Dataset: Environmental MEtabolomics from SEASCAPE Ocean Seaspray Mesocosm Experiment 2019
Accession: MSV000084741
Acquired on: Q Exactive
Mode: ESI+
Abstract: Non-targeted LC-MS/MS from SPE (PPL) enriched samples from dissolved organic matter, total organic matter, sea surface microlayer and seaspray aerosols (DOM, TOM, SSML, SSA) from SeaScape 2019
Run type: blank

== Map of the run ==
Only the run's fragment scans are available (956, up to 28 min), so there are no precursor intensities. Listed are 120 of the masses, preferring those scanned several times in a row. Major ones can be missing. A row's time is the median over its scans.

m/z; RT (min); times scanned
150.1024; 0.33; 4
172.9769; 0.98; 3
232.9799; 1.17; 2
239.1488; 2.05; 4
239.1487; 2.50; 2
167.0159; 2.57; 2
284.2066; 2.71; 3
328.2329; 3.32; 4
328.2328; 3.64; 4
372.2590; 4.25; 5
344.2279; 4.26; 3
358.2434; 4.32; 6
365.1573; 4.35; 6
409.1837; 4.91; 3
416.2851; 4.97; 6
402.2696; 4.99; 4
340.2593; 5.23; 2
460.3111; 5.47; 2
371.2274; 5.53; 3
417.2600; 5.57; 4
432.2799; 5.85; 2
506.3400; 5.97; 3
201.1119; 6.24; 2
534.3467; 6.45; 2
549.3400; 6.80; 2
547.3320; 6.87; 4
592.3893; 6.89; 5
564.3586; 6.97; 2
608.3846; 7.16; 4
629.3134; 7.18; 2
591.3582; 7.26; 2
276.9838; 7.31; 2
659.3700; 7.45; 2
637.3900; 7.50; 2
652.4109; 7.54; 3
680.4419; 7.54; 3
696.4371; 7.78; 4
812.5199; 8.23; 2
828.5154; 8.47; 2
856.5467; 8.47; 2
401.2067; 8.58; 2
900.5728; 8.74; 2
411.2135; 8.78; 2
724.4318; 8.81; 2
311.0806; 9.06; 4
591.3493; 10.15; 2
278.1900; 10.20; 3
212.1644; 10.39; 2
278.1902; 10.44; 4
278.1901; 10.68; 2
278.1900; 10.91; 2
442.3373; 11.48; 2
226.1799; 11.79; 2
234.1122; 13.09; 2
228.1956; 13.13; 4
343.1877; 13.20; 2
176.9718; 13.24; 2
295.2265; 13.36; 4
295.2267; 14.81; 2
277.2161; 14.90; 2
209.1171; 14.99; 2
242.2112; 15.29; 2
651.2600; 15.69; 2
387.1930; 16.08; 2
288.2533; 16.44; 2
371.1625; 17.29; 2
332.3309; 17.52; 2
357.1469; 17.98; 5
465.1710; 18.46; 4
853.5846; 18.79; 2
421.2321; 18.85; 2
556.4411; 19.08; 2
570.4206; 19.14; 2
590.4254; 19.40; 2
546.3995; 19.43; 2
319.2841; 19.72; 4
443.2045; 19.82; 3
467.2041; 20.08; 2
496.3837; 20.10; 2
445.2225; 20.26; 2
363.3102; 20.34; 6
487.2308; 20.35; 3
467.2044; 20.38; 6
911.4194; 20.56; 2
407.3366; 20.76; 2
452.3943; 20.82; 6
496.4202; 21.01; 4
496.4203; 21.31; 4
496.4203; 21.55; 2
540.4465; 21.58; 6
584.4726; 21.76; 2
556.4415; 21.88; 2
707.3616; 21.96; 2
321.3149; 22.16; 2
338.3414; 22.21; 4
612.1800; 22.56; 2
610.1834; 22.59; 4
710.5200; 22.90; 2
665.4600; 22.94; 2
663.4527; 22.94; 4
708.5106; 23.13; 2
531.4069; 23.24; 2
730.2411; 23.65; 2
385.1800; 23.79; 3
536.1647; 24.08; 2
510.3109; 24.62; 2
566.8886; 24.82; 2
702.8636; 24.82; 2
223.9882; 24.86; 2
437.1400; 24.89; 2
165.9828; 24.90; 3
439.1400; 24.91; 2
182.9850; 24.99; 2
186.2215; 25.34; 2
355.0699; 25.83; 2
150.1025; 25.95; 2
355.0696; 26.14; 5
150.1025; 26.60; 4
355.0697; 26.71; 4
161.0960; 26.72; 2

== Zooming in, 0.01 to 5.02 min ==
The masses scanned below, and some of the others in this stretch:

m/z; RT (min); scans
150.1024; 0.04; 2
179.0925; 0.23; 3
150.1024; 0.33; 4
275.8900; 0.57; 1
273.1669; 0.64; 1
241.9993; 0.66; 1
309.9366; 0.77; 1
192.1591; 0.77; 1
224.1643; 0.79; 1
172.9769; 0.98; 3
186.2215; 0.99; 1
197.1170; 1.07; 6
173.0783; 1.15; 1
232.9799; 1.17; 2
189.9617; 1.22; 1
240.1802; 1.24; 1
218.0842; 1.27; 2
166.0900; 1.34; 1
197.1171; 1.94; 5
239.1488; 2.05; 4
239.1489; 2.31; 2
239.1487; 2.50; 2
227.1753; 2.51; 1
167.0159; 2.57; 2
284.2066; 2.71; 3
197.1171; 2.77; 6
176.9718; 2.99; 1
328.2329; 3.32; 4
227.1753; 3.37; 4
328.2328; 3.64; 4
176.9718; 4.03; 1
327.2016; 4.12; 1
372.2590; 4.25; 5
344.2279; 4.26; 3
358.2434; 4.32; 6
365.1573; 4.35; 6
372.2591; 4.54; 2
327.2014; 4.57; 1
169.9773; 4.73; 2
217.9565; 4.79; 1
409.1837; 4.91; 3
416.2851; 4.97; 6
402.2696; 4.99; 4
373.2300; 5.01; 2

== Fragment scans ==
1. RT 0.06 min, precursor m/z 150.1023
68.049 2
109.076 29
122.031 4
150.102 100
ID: Ion formula C8H12N3+; adduct and structure open.
Peak formulas, by exact mass: m/z 68.049 C4H6N+ (C4H6N2 lost) | m/z 109.076 C6H9N2+ (C2H3N lost) | m/z 150.102 C8H12N3+ (precursor)

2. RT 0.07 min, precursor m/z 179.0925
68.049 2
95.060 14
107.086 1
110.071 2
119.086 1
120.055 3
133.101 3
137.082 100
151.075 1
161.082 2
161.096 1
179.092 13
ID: Ion formula C8H11N4O+; adduct and structure open.
Peak formulas, by exact mass: m/z 95.060 C5H7N2+ (C3H4N2O lost) | m/z 137.082 C6H9N4+ (C2H2O lost) | m/z 179.092 C8H11N4O+ (precursor)

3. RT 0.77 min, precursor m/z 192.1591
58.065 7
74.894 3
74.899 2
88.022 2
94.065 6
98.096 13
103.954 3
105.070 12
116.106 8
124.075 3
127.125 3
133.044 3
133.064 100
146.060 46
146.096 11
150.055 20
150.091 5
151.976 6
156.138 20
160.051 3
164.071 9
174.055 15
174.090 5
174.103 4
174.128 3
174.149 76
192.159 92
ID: Best ion formula, uncertain: C9H22NO3+. The call may need more than this one scan.

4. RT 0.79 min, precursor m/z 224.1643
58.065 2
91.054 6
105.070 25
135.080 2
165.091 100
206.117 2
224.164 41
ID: Ion formula C13H22NO2+; adduct and structure open. Likely class: Benzene and substituted derivatives.
Peak formulas, by exact mass: m/z 91.054 C7H7+ | m/z 105.070 C8H9+ | m/z 165.091 C10H13O2+ (C3H9N lost) | m/z 224.164 C13H22NO2+ (precursor)

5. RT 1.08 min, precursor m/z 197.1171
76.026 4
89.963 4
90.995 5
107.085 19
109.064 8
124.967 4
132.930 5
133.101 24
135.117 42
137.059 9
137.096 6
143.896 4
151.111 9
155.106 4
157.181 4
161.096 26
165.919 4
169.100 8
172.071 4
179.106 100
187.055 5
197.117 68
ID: Level 3: C11H16O3 | [M+H]+ | Loliolide or isomer | CC1(C)CC(O)CC2(C)OC(=O)C=C12. Belongs to Organoheterocyclic compounds > Benzofurans.
Peak formulas, by exact mass: m/z 107.085 C8H11+ (C3H6O3 lost) | m/z 109.064 C7H9O+ (C4H8O2 lost) | m/z 133.101 C10H13+ (CH2O2 + H2O lost) | m/z 135.117 C10H15+ (CH2O3 lost) | m/z 137.059 C8H9O2+ (C3H8O lost) | m/z 137.096 C9H13O+ (C2H4O2 lost) | m/z 151.111 C10H15O+ (CH2O2 lost) | m/z 161.096 C11H13O+ (2 H2O lost) | m/z 179.106 C11H15O2+ (H2O lost) | m/z 197.117 C11H17O3+ (precursor)

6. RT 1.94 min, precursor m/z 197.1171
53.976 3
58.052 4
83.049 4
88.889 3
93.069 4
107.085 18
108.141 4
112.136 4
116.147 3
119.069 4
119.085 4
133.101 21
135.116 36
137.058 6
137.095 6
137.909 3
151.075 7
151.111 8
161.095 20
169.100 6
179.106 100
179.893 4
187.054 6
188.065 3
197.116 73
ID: Tentative: Loliolide (C11H16O3, [M+H]+), C1(C)(C)CC(O)CC2(C)OC(=O)C=C12, or a close isomer. Class: Organoheterocyclic compounds > Benzofurans.
Peak formulas, by exact mass: m/z 83.049 C5H7O+ | m/z 93.069 C7H9+ | m/z 107.085 C8H11+ (C3H6O3 lost) | m/z 119.085 C9H11+ (C2H6O3 lost) | m/z 133.101 C10H13+ (CH2O2 + H2O lost) | m/z 135.116 C10H15+ (CH2O3 lost) | m/z 137.095 C9H13O+ (C2H4O2 lost) | m/z 151.075 C9H11O2+ (C2H6O lost) | m/z 151.111 C10H15O+ (CH2O2 lost) | m/z 161.095 C11H13O+ (2 H2O lost) | m/z 179.106 C11H15O2+ (H2O lost) | m/z 197.116 C11H17O3+ (precursor)

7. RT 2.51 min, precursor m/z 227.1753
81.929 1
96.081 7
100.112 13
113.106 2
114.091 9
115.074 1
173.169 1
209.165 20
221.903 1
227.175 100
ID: Ion formula C12H23N2O2+; adduct and structure open.
Peak formulas, by exact mass: m/z 96.081 C6H10N+ | m/z 100.112 C6H14N+ | m/z 113.106 C6H13N2+ | m/z 114.091 C6H12NO+ | m/z 115.074 C6H11O2+ | m/z 209.165 C12H21N2O+ (H2O lost) | m/z 227.175 C12H23N2O2+ (precursor)

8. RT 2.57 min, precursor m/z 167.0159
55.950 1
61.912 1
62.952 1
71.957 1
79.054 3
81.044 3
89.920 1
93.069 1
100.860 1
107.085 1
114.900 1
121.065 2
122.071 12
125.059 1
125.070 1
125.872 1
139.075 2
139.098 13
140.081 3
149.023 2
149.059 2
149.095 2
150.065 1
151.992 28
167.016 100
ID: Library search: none. Formula: undetermined. By mass alone: 79.054 C6H7+.

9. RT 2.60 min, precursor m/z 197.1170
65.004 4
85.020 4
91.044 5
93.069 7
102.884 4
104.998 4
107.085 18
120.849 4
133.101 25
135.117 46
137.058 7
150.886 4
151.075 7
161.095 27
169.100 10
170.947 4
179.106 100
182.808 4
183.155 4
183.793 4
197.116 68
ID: [M+H]+ of C11H16O3; a weak lead is Loliolide, CC1(C)CC(O)CC2(C)OC(=O)C=C12 or something close to it.
Candidates for C11H16O3 [M+H]+, with the chance of each: Loliolide, CC1(C)CC(O)CC2(C)OC(=O)C=C12: 0.40 | none of these: 0.60
Peak formulas, by exact mass: m/z 93.069 C7H9+ | m/z 107.085 C8H11+ (C3H6O3 lost) | m/z 133.101 C10H13+ (CH2O2 + H2O lost) | m/z 135.117 C10H15+ (CH2O3 lost) | m/z 137.058 C8H9O2+ (C3H8O lost) | m/z 151.075 C9H11O2+ (C2H6O lost) | m/z 161.095 C11H13O+ (2 H2O lost) | m/z 179.106 C11H15O2+ (H2O lost) | m/z 197.116 C11H17O3+ (precursor)

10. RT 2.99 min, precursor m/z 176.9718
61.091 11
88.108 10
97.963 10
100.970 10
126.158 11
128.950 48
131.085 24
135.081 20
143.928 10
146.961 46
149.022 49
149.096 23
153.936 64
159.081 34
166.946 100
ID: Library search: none. Formula: undetermined. Mass differences fit CH2O to 146.961.

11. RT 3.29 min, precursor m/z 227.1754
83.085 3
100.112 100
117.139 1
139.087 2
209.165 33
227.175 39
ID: Ion formula C12H23N2O2+; adduct and structure open.
Peak formulas, by exact mass: m/z 100.112 C6H14N+ | m/z 209.165 C12H21N2O+ (H2O lost) | m/z 227.175 C12H23N2O2+ (precursor)

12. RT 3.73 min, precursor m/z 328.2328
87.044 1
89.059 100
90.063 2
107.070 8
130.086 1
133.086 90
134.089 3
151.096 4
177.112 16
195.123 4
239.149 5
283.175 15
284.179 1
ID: Ion C14H34NO7+, likely [M+NH4]+ of C14H30O7; structure open. Likely class: Organooxygen compounds.
Candidates for C14H30O7 [M+NH4]+, with the chance of each: CCOCCOCCOCCOCCOCCOCCO: 0.48 | CCC(O)COCCOCCOCCOCCOCCO: 0.03 | none of these: 0.49
Peak formulas, by exact mass: m/z 89.059 C4H9O2+ | m/z 107.070 C4H11O3+ | m/z 133.086 C6H13O3+ | m/z 151.096 C6H15O4+ | m/z 177.112 C8H17O4+ | m/z 195.123 C8H19O5+ | m/z 239.149 C10H23O6+ (C4H11NO lost) | m/z 283.175 C12H27O7+ (C2H7N lost)

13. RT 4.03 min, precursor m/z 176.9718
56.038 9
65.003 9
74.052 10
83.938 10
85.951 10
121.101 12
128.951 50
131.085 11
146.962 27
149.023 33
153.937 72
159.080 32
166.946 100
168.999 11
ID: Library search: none. Formula: undetermined. Mass differences fit CH2O to 146.962.

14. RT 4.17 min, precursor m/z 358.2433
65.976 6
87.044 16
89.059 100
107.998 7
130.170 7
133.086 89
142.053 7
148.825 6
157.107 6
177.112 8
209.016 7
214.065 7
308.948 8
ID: Ion C15H36NO8+, likely [M+NH4]+ of C15H32O8; structure open. Likely class: Organooxygen compounds.
Peak formulas, by exact mass: m/z 87.044 C4H7O2+ | m/z 89.059 C4H9O2+ | m/z 133.086 C6H13O3+ | m/z 177.112 C8H17O4+

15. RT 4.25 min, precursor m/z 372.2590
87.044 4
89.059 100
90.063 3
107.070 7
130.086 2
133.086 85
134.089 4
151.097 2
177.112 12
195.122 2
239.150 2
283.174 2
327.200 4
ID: Ion C16H38NO8+, likely [M+NH4]+ of C16H34O8; structure open. Likely class: Organooxygen compounds.
Peak formulas, by exact mass: m/z 89.059 C4H9O2+ | m/z 107.070 C4H11O3+ | m/z 133.086 C6H13O3+ | m/z 177.112 C8H17O4+ | m/z 327.200 C14H31O8+ (C2H7N lost)

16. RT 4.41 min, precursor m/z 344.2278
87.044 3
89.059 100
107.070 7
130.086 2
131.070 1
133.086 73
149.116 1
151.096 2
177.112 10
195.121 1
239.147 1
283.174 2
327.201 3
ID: C14H30O8, seen as [M+NH4]+; assigned to heptaethylene glycol, OCCOCCOCCOCCOCCOCCOCCO. Likely class: Organooxygen compounds.
Candidates for C14H30O8 [M+NH4]+, with the chance of each: heptaethylene glycol, OCCOCCOCCOCCOCCOCCOCCO: 0.95 | none of these: 0.05
Peak formulas, by exact mass: m/z 89.059 C4H9O2+ from *CCOCCO | m/z 107.070 C4H11O3+ from *OCCOCCO | m/z 133.086 C6H13O3+ from *CCOCCOCCO | m/z 177.112 C8H17O4+ from *CCOCCOCCOCCO

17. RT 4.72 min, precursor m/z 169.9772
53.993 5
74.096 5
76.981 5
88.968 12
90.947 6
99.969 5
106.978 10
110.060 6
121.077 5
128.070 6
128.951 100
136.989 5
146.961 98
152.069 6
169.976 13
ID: Reads as inorganic or metal-containing ion.

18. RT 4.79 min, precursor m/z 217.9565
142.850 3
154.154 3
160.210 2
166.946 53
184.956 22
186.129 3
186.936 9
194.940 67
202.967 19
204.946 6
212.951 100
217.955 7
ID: Reads as inorganic or metal-containing ion.

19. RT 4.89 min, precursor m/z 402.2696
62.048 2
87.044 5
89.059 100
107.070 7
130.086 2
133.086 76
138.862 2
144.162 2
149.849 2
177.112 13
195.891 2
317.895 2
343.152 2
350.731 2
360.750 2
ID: Ion C17H40NO9+, likely [M+NH4]+ of C17H36O9; structure open. Likely class: Organooxygen compounds.
Candidates for C17H36O9 [M+NH4]+, with the chance of each: COCCOCCOCCOCCOCCOCCOCCOCCO: 0.23 | OCCOCCOCCOCCCOCCOCCOCCOCCO (in silico): 0.06 | OCCOCCOCCCOCCOCCOCCOCCOCCO (in silico): 0.03 | none of these: 0.68
Peak formulas, by exact mass: m/z 87.044 C4H7O2+ | m/z 89.059 C4H9O2+ | m/z 107.070 C4H11O3+ | m/z 133.086 C6H13O3+ | m/z 177.112 C8H17O4+

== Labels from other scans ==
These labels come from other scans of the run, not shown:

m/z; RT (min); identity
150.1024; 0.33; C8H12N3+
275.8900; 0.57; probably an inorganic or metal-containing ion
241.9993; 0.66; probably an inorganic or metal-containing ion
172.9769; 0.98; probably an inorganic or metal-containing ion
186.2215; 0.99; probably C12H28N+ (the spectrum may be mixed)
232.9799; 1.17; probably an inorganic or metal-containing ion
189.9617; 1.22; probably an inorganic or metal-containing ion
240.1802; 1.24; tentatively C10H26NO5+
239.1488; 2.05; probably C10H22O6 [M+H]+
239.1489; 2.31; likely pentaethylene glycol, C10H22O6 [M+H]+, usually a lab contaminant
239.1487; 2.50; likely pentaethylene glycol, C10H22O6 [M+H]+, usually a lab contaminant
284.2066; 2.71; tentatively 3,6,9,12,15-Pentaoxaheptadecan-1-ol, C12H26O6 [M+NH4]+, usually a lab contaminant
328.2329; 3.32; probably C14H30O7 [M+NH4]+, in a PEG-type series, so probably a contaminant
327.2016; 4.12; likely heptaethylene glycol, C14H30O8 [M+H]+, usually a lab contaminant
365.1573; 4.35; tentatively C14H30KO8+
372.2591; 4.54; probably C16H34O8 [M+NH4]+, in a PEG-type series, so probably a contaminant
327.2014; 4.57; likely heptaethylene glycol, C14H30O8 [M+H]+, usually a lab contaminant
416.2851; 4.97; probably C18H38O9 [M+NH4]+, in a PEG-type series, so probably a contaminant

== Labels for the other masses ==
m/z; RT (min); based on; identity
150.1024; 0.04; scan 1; C8H12N3+
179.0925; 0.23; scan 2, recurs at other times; C8H11N4O+ (perhaps background, or a peak's tail)
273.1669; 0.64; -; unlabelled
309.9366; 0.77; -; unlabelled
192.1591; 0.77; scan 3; tentatively C9H22NO3+
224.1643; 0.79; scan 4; C13H22NO2+
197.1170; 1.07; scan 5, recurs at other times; tentatively Loliolide or an isomer, C11H16O3 [M+H]+ (perhaps background, or a peak's tail)
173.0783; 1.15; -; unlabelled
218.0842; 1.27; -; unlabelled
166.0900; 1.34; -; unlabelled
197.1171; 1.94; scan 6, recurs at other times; tentatively Loliolide or an isomer, C11H16O3 [M+H]+ (perhaps background, or a peak's tail)
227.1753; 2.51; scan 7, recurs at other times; C12H23N2O2+ (perhaps background, or a peak's tail)
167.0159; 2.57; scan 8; unlabelled
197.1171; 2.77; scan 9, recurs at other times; tentatively Loliolide or an isomer, C11H16O3 [M+H]+ (perhaps background, or a peak's tail)
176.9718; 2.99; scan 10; unlabelled
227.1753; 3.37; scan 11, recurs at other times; C12H23N2O2+ (perhaps background, or a peak's tail)
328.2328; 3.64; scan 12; probably C14H30O7 [M+NH4]+, in a PEG-type series, so probably a contaminant
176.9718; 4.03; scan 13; unlabelled
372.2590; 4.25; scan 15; probably C16H34O8 [M+NH4]+, in a PEG-type series, so probably a contaminant
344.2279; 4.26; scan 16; heptaethylene glycol, C14H30O8 [M+NH4]+, usually a lab contaminant
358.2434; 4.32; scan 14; probably C15H32O8 [M+NH4]+
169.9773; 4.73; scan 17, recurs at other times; probably an inorganic or metal-containing ion (perhaps background, or a peak's tail)
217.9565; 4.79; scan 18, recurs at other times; probably an inorganic or metal-containing ion (perhaps background, or a peak's tail)
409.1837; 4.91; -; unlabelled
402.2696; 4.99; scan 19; probably C17H36O9 [M+NH4]+
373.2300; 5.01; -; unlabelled